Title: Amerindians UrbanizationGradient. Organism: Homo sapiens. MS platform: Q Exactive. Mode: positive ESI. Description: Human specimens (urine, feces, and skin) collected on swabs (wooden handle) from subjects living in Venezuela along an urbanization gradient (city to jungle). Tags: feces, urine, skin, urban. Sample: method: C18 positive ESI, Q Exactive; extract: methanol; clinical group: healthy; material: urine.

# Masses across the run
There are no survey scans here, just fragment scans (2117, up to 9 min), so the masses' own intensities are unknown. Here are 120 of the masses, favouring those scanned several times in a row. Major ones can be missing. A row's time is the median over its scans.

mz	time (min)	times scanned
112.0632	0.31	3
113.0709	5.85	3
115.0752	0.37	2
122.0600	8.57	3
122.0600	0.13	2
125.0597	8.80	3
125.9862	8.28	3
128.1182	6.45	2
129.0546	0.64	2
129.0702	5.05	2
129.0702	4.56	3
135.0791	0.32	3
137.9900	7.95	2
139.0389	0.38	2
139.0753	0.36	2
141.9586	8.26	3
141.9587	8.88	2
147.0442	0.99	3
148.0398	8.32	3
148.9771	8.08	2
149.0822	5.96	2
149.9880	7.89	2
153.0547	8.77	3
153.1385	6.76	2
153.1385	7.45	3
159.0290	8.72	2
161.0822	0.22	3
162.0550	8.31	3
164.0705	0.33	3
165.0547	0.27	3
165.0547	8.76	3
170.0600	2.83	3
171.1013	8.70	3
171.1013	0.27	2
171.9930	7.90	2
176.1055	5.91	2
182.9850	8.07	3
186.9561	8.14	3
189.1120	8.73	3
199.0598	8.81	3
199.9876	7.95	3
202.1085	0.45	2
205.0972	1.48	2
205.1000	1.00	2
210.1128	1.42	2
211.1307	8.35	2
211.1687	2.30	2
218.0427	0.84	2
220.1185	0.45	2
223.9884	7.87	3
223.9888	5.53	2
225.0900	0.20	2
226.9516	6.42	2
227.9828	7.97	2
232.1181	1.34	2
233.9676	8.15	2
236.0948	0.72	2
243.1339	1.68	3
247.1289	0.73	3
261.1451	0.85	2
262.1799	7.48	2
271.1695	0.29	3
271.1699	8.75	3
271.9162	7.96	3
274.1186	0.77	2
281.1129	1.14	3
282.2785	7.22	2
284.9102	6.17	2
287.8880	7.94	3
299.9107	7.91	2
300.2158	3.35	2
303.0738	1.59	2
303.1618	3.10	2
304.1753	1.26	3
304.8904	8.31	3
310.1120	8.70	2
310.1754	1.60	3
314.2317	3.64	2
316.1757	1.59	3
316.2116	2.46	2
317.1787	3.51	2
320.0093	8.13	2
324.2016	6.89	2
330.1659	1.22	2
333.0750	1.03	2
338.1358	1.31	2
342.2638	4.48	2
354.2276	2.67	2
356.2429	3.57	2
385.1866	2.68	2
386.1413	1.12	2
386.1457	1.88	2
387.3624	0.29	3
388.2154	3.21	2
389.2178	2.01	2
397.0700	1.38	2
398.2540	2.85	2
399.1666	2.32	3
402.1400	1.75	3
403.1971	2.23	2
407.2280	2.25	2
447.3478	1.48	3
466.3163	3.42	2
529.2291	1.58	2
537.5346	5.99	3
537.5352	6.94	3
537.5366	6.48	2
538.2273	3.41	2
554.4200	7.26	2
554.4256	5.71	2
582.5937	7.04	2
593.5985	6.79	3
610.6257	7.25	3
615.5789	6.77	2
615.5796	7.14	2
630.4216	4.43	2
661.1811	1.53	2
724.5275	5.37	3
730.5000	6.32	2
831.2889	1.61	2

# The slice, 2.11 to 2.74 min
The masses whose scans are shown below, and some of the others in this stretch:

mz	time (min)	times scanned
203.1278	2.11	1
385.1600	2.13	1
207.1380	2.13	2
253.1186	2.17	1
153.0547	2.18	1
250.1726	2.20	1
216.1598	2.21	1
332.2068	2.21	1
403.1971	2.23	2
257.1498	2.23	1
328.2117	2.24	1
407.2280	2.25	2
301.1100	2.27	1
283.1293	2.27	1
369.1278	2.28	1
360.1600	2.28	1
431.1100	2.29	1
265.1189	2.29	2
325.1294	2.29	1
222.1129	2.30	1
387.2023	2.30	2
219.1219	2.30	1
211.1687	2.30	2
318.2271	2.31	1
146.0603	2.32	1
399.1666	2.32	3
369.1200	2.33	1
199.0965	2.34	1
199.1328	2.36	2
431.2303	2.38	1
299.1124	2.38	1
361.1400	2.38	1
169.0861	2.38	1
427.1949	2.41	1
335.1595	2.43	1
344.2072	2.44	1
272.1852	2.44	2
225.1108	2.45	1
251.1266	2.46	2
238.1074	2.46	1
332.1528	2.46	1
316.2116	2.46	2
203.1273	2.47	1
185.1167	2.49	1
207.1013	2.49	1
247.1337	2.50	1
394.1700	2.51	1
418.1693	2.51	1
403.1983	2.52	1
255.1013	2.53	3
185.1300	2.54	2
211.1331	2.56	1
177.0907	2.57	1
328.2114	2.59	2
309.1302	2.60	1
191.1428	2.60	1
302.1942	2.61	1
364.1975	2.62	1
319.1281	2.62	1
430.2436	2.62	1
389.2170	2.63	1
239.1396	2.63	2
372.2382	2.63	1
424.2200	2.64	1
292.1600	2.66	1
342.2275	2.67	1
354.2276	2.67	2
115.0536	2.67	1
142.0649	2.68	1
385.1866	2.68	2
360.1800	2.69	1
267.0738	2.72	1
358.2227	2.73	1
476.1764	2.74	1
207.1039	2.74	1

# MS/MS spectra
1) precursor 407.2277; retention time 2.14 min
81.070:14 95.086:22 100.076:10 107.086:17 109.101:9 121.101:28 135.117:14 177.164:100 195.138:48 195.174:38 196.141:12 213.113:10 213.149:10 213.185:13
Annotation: C19H35O9+; most likely C19H34O9 as [M+H]+. No structure assigned. Estimated probability 0.95.
Peak assignments: 81.070 = C6H9+; 95.086 = C7H11+; 107.086 = C8H11+; 109.101 = C8H13+; 121.101 = C9H13+; 135.117 = C10H15+; 177.164 = C13H21+; 195.138 = C12H19O2+; 195.174 = C13H23O+; 213.113 = C11H17O4+; 213.149 = C12H21O3+; 213.185 = C13H25O2+

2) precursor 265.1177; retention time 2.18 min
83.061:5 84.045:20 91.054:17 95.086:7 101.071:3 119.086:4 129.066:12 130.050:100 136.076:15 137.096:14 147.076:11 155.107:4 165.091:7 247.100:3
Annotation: C13H16N2O4, seen as [M+H]+. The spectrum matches Phenylacetylglutamine, NC(=O)CCC(NC(=O)Cc1ccccc1)C(=O)O (MSI level 2).
Peak assignments: 83.061 = C4H7N2+; 84.045 = C4H6NO+; 91.054 = C7H7+ benzyl/tropylium; 101.071 = C4H9N2O+; 129.066 = C5H9N2O2+; 130.050 = C5H8NO3+ (*C(CCC(N)=O)C(=O)O); 136.076 = C8H10NO+ (*NC(=O)Cc1ccccc1); 147.076 = C5H11N2O3+ (*NC(CCC(N)=O)C(=O)O)

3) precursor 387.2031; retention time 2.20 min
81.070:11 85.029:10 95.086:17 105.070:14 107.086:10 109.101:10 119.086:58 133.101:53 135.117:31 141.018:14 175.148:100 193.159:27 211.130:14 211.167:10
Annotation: C19H31O8+; most likely C19H30O8 as [M+H]+. No structure assigned. Estimated probability 0.80.
Peak assignments: 81.070 = C6H9+; 85.029 = C4H5O2+; 95.086 = C7H11+; 105.070 = C8H9+; 107.086 = C8H11+; 109.101 = C8H13+; 119.086 = C9H11+; 133.101 = C10H13+; 135.117 = C10H15+; 141.018 = C6H5O4+; 175.148 = C13H19+; 193.159 = C13H21O+

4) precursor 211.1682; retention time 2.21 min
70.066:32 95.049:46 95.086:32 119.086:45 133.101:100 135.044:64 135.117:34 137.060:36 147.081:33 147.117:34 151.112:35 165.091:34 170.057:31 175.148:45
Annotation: Losses from the precursor: 2 H2O to 175.148. Low-mass fragments fit 135.117 C10H15+, 95.086 C7H11+. No confident formula. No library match.

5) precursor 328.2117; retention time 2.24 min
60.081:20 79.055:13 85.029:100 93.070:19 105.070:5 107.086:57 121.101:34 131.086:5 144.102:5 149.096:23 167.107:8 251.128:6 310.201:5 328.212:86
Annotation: Lipid: CAR 10:2;O (C17H29NO5, [M+H]+).
Peak assignments: 60.081 = C3H10N+; 79.055 = C6H7+; 85.029 = C4H5O2+; 93.070 = C7H9+; 105.070 = C8H9+; 107.086 = C8H11+; 121.101 = C9H13+; 131.086 = C10H11+; 144.102 = C7H14NO2+; 149.096 = C10H13O+; 167.107 = C10H15O2+; 251.128 = C14H19O4+; 310.201 = C17H28NO4+; 328.212 = C17H30NO5+ (precursor)

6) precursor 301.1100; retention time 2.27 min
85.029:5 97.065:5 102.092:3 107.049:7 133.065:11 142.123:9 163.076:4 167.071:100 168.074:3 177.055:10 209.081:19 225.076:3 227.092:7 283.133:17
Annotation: Low-mass fragments fit 85.029 C4H5O2+. No confident formula. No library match.

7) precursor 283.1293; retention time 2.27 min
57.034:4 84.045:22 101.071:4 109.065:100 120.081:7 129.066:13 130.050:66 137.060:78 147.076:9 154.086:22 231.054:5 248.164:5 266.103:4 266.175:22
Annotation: The ion is C13H19N2O5+. Estimated probability 1.00.
Peak assignments: 57.034 = C3H5O+; 84.045 = C4H6NO+; 101.071 = C4H9N2O+; 109.065 = C7H9O+; 120.081 = C8H10N+; 129.066 = C5H9N2O2+; 130.050 = C5H8NO3+; 137.060 = C8H9O2+; 147.076 = C5H11N2O3+; 154.086 = C8H12NO2+; 266.103 = C13H16NO5+

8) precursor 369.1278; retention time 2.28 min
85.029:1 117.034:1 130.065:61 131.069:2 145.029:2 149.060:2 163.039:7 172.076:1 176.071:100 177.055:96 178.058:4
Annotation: C16H21N2O8+; most likely C16H17NO8 as [M+NH4]+. No structure assigned. Estimated probability 0.77.
Ranked candidates for C16H17NO8 [M+NH4]+: Indolylacetylglucuronide, O=C(Cc1c[nH]c2ccccc12)OC1OC(C(=O)O)C(O)C(O)C1O, p=0.13; O=C(O)Cc1cn(C2OC(C(=O)O)C(O)C(O)C2O)c2ccccc12 (in silico), p=0.04; not listed, p=0.83
Peak assignments: 130.065 = C9H8N+; 163.039 = C9H7O3+; 176.071 = C10H10NO2+; 177.055 = C10H9O3+

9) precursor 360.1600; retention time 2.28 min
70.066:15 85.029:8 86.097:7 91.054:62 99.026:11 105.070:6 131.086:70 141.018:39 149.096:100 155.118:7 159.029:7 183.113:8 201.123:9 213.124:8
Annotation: Low-mass fragments fit 149.096 C10H13O+, 131.086 C10H11+, 105.070 C8H9+, 91.054 C7H7+, 86.097 C5H12N+, 85.029 C4H5O2+, 70.066 C4H8N+. No confident formula. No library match.

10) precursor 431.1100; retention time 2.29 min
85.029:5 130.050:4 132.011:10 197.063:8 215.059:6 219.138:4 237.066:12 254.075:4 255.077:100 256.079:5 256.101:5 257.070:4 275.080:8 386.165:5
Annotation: Losses from the precursor: C6H8O6 to 255.077. Formula candidates: C17H23N2O9S+ 0.24. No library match.

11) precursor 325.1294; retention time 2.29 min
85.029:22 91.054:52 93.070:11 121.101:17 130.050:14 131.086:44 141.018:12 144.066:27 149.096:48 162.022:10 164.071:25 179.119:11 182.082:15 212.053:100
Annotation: Losses from the precursor: C6H8O6 to 149.096. Low-mass fragments fit 149.096 C10H13O+, 144.066 C6H10NO3+, 131.086 C10H11+, 130.050 C5H8NO3+, 121.101 C9H13+, 93.070 C7H9+, 91.054 C7H7+, 85.029 C4H5O2+. No confident formula. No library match.

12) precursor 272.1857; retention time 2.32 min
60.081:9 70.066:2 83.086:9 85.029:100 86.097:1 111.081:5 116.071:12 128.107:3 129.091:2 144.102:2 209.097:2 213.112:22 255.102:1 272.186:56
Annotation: CAR 7:1, C14H25NO4, [M+H]+; acylcarnitine by its class-specific fragments. The chain is known only by its carbons and double bonds.
Peak assignments: 60.081 = C3H10N+; 83.086 = C6H11+; 85.029 = C4H5O2+; 111.081 = C7H11O+; 116.071 = C5H10NO2+; 213.112 = C11H17O4+; 272.186 = C14H26NO4+ (precursor)

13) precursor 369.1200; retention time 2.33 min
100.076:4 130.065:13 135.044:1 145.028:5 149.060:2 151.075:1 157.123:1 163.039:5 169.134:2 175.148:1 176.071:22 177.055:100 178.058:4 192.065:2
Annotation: Formula C17H20O9, ion [M+H]+. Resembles Methyl chlorogenate (Oc1ccc(C=CC(=O)OC2CC(O)(C(=O)OC)CC(O)C2O)cc1O) but not peak for peak; possibly an isomer.
Peak assignments: 135.044 = C8H7O2+; 145.028 = C9H5O2+; 149.060 = C9H9O2+; 163.039 = C9H7O3+; 177.055 = C10H9O3+

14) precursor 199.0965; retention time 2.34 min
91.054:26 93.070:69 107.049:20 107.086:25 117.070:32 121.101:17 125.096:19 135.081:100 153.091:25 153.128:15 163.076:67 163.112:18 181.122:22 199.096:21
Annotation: The ion is C10H15O4+. Estimated probability 1.00.
Peak assignments: 91.054 = C7H7+; 93.070 = C7H9+; 107.049 = C7H7O+; 107.086 = C8H11+; 117.070 = C9H9+; 121.101 = C9H13+; 125.096 = C8H13O+; 135.081 = C9H11O+; 153.091 = C9H13O2+; 163.076 = C10H11O2+; 199.096 = C10H15O4+ (precursor)

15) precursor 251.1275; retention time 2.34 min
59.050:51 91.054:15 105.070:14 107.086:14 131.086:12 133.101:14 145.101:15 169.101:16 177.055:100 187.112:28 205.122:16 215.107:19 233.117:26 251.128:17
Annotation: C14H19O4+; most likely C14H18O4 as [M+H]+. No structure assigned. Estimated probability 0.79.
Peak assignments: 59.050 = C3H7O+; 91.054 = C7H7+; 105.070 = C8H9+; 107.086 = C8H11+; 131.086 = C10H11+; 133.101 = C10H13+; 145.101 = C11H13+; 169.101 = C13H13+; 177.055 = C10H9O3+; 187.112 = C13H15O+; 205.122 = C13H17O2+; 215.107 = C14H15O2+; 233.117 = C14H17O3+; 251.128 = C14H19O4+ (precursor)

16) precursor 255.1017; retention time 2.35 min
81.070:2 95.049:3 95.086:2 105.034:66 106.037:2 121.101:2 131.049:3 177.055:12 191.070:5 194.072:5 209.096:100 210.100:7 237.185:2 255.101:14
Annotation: Level 2: Ketoprofen | C16H14O3 | [M+H]+ | CC(C(=O)O)c1cccc(C(=O)c2ccccc2)c1.
Peak assignments: 105.034 = C7H5O+ benzoyl; 131.049 = C9H7O+; 177.055 = C10H9O3+ (*C(=O)c1cccc(C(C)C(=O)O)c1); 209.096 = C15H13O+; 255.101 = C16H15O3+ (precursor)

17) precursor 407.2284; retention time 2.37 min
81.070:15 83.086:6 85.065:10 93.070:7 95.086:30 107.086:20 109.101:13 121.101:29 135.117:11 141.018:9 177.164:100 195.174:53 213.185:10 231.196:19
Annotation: C19H35O9+; most likely C19H34O9 as [M+H]+. No structure assigned. Estimated probability 0.97.
Peak assignments: 81.070 = C6H9+; 83.086 = C6H11+; 85.065 = C5H9O+; 93.070 = C7H9+; 95.086 = C7H11+; 107.086 = C8H11+; 109.101 = C8H13+; 121.101 = C9H13+; 135.117 = C10H15+; 141.018 = C6H5O4+; 177.164 = C13H21+; 195.174 = C13H23O+; 213.185 = C13H25O2+; 231.196 = C13H27O3+

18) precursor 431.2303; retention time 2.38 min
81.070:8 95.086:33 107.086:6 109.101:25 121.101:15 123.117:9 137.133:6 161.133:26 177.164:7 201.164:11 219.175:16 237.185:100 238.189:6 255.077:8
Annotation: The ion is C21H35O9+. Estimated probability 0.93.
Peak assignments: 81.070 = C6H9+; 95.086 = C7H11+; 107.086 = C8H11+; 109.101 = C8H13+; 121.101 = C9H13+; 123.117 = C9H15+; 137.133 = C10H17+; 161.133 = C12H17+; 177.164 = C13H21+; 201.164 = C15H21+; 219.175 = C15H23O+; 237.185 = C15H25O2+

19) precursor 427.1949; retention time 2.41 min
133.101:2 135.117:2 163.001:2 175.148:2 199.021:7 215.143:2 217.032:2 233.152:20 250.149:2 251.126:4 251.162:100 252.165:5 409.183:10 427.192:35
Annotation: C19H32NaO9+; most likely C19H32O9 as [M+Na]+. No structure assigned. Estimated probability 0.94.
Peak assignments: 199.021 = C6H8NaO6+; 233.152 = C13H22NaO2+; 251.162 = C13H24NaO3+; 409.183 = C19H30NaO8+; 427.192 = C19H32NaO9+ (precursor)

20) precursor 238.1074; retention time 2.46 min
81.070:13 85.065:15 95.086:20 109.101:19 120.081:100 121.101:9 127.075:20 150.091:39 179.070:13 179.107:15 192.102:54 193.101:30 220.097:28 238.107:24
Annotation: C12H16NO4+; most likely C12H15NO4 as [M+H]+. No structure assigned. Estimated probability 0.93. Class: Carboxylic acids and derivatives.
Ranked candidates for C12H15NO4 [M+H]+: N-lactoyl-phenylalanine, CC(O)C(=O)NC(Cc1ccccc1)C(=O)O, p=0.21; not listed, p=0.79
Peak assignments: 81.070 = C6H9+; 85.065 = C5H9O+; 95.086 = C7H11+; 109.101 = C8H13+; 120.081 = C8H10N+; 121.101 = C9H13+; 127.075 = C7H11O2+; 150.091 = C9H12NO+; 179.070 = C10H11O3+; 179.107 = C11H15O2+; 192.102 = C11H14NO2+; 220.097 = C12H14NO3+; 238.107 = C12H16NO4+ (precursor)

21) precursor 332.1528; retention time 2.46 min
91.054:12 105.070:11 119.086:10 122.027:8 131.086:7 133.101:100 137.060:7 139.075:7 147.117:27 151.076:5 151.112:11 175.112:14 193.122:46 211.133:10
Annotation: The ion is C15H26NO5S+. Estimated probability 0.99.
Peak assignments: 91.054 = C7H7+; 105.070 = C8H9+; 119.086 = C9H11+; 122.027 = C3H8NO2S+; 131.086 = C10H11+; 133.101 = C10H13+; 137.060 = C8H9O2+; 139.075 = C8H11O2+; 147.117 = C11H15+; 151.076 = C9H11O2+; 151.112 = C10H15O+; 175.112 = C12H15O+; 193.122 = C12H17O2+; 211.133 = C12H19O3+

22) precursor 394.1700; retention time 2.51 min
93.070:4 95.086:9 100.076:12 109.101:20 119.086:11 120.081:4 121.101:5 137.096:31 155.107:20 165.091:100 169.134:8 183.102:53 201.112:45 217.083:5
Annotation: C16H28NO10+; most likely C16H24O10 as [M+NH4]+. No structure assigned. Estimated probability 0.95.
Peak assignments: 95.086 = C7H11+; 109.101 = C8H13+; 119.086 = C9H11+; 121.101 = C9H13+; 137.096 = C9H13O+; 155.107 = C9H15O2+; 165.091 = C10H13O2+; 183.102 = C10H15O3+; 201.112 = C10H17O4+

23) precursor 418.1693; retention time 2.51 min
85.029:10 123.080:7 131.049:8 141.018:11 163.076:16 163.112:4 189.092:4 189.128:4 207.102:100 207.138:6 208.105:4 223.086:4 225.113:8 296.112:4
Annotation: Low-mass fragments fit 85.029 C4H5O2+. Formula candidates: C18H28NO10+ 0.49. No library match.

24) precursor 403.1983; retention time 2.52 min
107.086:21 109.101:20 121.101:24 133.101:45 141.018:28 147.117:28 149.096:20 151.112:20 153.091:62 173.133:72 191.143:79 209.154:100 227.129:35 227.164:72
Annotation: C19H31O9+; most likely C19H30O9 as [M+H]+. No structure assigned. Estimated probability 0.86.
Peak assignments: 107.086 = C8H11+; 109.101 = C8H13+; 121.101 = C9H13+; 133.101 = C10H13+; 141.018 = C6H5O4+; 147.117 = C11H15+; 149.096 = C10H13O+; 151.112 = C10H15O+; 153.091 = C9H13O2+; 173.133 = C13H17+; 191.143 = C13H19O+; 209.154 = C13H21O2+; 227.129 = C12H19O4+; 227.164 = C13H23O3+

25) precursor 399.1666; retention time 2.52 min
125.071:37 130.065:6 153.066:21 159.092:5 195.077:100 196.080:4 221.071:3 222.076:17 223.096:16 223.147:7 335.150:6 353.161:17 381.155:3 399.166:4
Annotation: C20H23N4O5+; most likely C20H22N4O5 as [M+H]+. No structure assigned. Estimated probability 0.98. Class: Carboxylic acids and derivatives.
Ranked candidates for C20H22N4O5 [M+H]+: O=C(CC1NC(=O)C2CCCN2C1=O)NC(Cc1c[nH]c2ccccc12)C(=O)O (in silico), p=0.21; not listed, p=0.79
Peak assignments: 125.071 = C6H9N2O+; 130.065 = C9H8N+; 153.066 = C7H9N2O2+; 159.092 = C10H11N2+; 195.077 = C9H11N2O3+; 222.076 = C11H12NO4+; 335.150 = C19H19N4O2+; 353.161 = C19H21N4O3+; 399.166 = C20H23N4O5+ (precursor)

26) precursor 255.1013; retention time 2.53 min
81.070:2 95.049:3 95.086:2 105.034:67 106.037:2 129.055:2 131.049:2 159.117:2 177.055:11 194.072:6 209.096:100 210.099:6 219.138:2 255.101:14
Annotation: Ketoprofen, C16H14O3, [M+H]+, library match (level 2). SMILES c1cccc(C(=O)c2cccc(C(C)C(=O)O)c2)c1 Isomers are not excluded.
Peak assignments: 95.049 = C6H7O+; 105.034 = C7H5O+ benzoyl; 131.049 = C9H7O+; 177.055 = C10H9O3+ (*C(=O)c1cccc(C(C)C(=O)O)c1); 209.096 = C15H13O+; 255.101 = C16H15O3+ (precursor)

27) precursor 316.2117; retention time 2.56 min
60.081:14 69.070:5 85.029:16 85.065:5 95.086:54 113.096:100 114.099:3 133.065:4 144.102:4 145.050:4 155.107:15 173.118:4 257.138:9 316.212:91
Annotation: C16H30NO5+; most likely C16H29NO5 as [M+H]+. No structure assigned. Estimated probability 0.90.
Peak assignments: 60.081 = C3H10N+; 69.070 = C5H9+; 85.029 = C4H5O2+; 85.065 = C5H9O+; 95.086 = C7H11+; 113.096 = C7H13O+; 133.065 = C9H9O+; 144.102 = C7H14NO2+; 145.050 = C6H9O4+; 155.107 = C9H15O2+; 257.138 = C13H21O5+; 316.212 = C16H30NO5+ (precursor)

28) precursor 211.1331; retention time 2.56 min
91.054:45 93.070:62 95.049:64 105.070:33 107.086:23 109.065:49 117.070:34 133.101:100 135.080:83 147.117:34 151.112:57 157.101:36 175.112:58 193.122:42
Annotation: C12H19O3+; most likely C12H18O3 as [M+H]+. No structure assigned. Estimated probability 0.93.
Peak assignments: 91.054 = C7H7+; 93.070 = C7H9+; 95.049 = C6H7O+; 105.070 = C8H9+; 107.086 = C8H11+; 109.065 = C7H9O+; 117.070 = C9H9+; 133.101 = C10H13+; 135.080 = C9H11O+; 147.117 = C11H15+; 151.112 = C10H15O+; 157.101 = C12H13+; 175.112 = C12H15O+; 193.122 = C12H17O2+

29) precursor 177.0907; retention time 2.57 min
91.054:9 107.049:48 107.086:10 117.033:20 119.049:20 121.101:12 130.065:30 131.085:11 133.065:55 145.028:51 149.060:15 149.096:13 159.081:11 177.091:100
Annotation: The ion is C11H13O2+. Estimated probability 0.99.
Ranked candidates for C11H12O2 [M+H]+: Allyl phenylacetate, C=CCOC(=O)Cc1ccccc1, p=0.10; 6-hydroxy-1-methyl-2,3-dihydro-1H-indene-4-carbaldehyde, CC1CCc2c(C=O)cc(O)cc21, p=0.04; not listed, p=0.86
Peak assignments: 91.054 = C7H7+; 107.049 = C7H7O+; 107.086 = C8H11+; 117.033 = C8H5O+; 119.049 = C8H7O+; 121.101 = C9H13+; 131.085 = C10H11+; 133.065 = C9H9O+; 149.060 = C9H9O2+; 149.096 = C10H13O+; 159.081 = C11H11O+; 177.091 = C11H13O2+ (precursor)

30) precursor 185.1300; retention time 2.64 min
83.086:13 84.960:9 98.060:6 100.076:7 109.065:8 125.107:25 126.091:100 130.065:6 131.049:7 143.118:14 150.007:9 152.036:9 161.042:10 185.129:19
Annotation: Low-mass fragments fit 125.107 C7H13N2+, 83.086 C6H11+. No confident formula. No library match.

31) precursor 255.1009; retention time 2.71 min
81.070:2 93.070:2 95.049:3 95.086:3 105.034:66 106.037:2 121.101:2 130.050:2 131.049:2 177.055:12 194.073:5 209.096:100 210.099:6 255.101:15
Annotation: [M+H]+, C16H14O3, CC(C(=O)O)c1cccc(C(=O)c2ccccc2)c1, Ketoprofen [level 2] Stereochemistry is not determined.
Peak assignments: 105.034 = C7H5O+ benzoyl; 131.049 = C9H7O+; 177.055 = C10H9O3+ (*C(=O)c1cccc(C(C)C(=O)O)c1); 209.096 = C15H13O+; 255.101 = C16H15O3+ (precursor)

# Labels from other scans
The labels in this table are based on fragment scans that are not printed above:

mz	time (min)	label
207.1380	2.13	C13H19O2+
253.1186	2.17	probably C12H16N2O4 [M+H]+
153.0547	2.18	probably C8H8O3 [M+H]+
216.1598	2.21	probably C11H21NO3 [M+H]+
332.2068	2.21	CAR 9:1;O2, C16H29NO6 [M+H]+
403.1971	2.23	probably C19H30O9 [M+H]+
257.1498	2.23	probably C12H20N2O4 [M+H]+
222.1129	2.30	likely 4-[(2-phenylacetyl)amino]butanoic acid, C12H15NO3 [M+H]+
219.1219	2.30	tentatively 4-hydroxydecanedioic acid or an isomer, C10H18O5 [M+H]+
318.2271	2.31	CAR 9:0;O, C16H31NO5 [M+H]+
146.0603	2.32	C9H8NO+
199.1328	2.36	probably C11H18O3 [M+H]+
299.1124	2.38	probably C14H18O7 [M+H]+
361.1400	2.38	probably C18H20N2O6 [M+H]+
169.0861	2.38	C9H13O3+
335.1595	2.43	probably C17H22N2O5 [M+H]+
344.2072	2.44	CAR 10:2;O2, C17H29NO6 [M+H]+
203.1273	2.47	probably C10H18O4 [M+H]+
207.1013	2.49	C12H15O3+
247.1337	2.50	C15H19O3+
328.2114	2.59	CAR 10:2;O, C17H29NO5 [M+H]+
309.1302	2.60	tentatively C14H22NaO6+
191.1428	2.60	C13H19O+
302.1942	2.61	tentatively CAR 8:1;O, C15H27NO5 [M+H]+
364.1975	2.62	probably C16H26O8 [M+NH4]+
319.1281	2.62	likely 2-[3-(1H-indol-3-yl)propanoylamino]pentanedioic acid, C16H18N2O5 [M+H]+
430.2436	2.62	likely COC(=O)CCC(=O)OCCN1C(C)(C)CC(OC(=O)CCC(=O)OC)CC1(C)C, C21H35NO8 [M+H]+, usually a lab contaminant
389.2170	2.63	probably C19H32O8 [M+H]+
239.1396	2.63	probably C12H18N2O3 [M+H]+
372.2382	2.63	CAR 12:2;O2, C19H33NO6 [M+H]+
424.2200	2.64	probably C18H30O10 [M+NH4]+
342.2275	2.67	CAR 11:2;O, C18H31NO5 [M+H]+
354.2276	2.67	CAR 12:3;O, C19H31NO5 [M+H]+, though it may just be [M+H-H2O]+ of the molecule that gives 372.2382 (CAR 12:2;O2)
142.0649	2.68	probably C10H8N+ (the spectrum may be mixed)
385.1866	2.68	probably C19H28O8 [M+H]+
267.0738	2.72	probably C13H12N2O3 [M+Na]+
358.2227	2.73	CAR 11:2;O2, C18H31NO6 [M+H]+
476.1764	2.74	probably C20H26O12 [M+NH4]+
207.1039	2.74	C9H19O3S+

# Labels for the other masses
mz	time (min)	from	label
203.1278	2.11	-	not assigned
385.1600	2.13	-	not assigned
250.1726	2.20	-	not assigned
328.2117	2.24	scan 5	CAR 10:2;O, C17H29NO5 [M+H]+
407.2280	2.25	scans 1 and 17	probably C19H34O9 [M+H]+
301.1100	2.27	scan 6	not assigned
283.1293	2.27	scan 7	C13H19N2O5+
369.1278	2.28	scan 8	probably C16H17NO8 [M+NH4]+
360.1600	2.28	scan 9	not assigned
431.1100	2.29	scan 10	not assigned
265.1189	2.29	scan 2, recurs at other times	putatively Phenylacetylglutamine, C13H16N2O4 [M+H]+ (perhaps background, or a peak's tail)
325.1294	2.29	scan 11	not assigned
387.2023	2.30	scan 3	probably C19H30O8 [M+H]+
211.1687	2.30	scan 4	not assigned
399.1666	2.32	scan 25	probably C20H22N4O5 [M+H]+
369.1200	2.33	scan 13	tentatively Methyl chlorogenate or an isomer, C17H20O9 [M+H]+
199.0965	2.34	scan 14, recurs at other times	C10H15O4+ (perhaps background, or a peak's tail)
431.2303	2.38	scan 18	C21H35O9+
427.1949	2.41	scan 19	probably C19H32O9 [M+Na]+
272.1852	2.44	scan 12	CAR 7:1, C14H25NO4 [M+H]+
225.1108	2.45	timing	probably [M+Na]+ of the molecule that gives 203.1273 (C10H18O4)
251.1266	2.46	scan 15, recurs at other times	probably C14H18O4 [M+H]+ (perhaps background, or a peak's tail)
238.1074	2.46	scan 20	probably C12H15NO4 [M+H]+
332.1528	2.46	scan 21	C15H26NO5S+
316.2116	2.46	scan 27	probably C16H29NO5 [M+H]+
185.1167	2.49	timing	probably [M+H-H2O]+ of the molecule that gives 203.1273 (C10H18O4)
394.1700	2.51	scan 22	probably C16H24O10 [M+NH4]+
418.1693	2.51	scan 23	not assigned
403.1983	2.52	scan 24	probably C19H30O9 [M+H]+
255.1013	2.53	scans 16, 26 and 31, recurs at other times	putatively Ketoprofen, C16H14O3 [M+H]+ (perhaps background, or a peak's tail)
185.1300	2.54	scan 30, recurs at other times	not assigned (perhaps background, or a peak's tail)
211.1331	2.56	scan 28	probably C12H18O3 [M+H]+
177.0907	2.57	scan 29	C11H13O2+
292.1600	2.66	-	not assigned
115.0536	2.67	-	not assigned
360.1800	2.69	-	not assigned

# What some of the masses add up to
- At 2.47 min, 3 masses probably come from one molecule, C10H18O4: 203.1273 [M+H]+, 225.1108 [M+Na]+ and 185.1167 [M+H-H2O]+.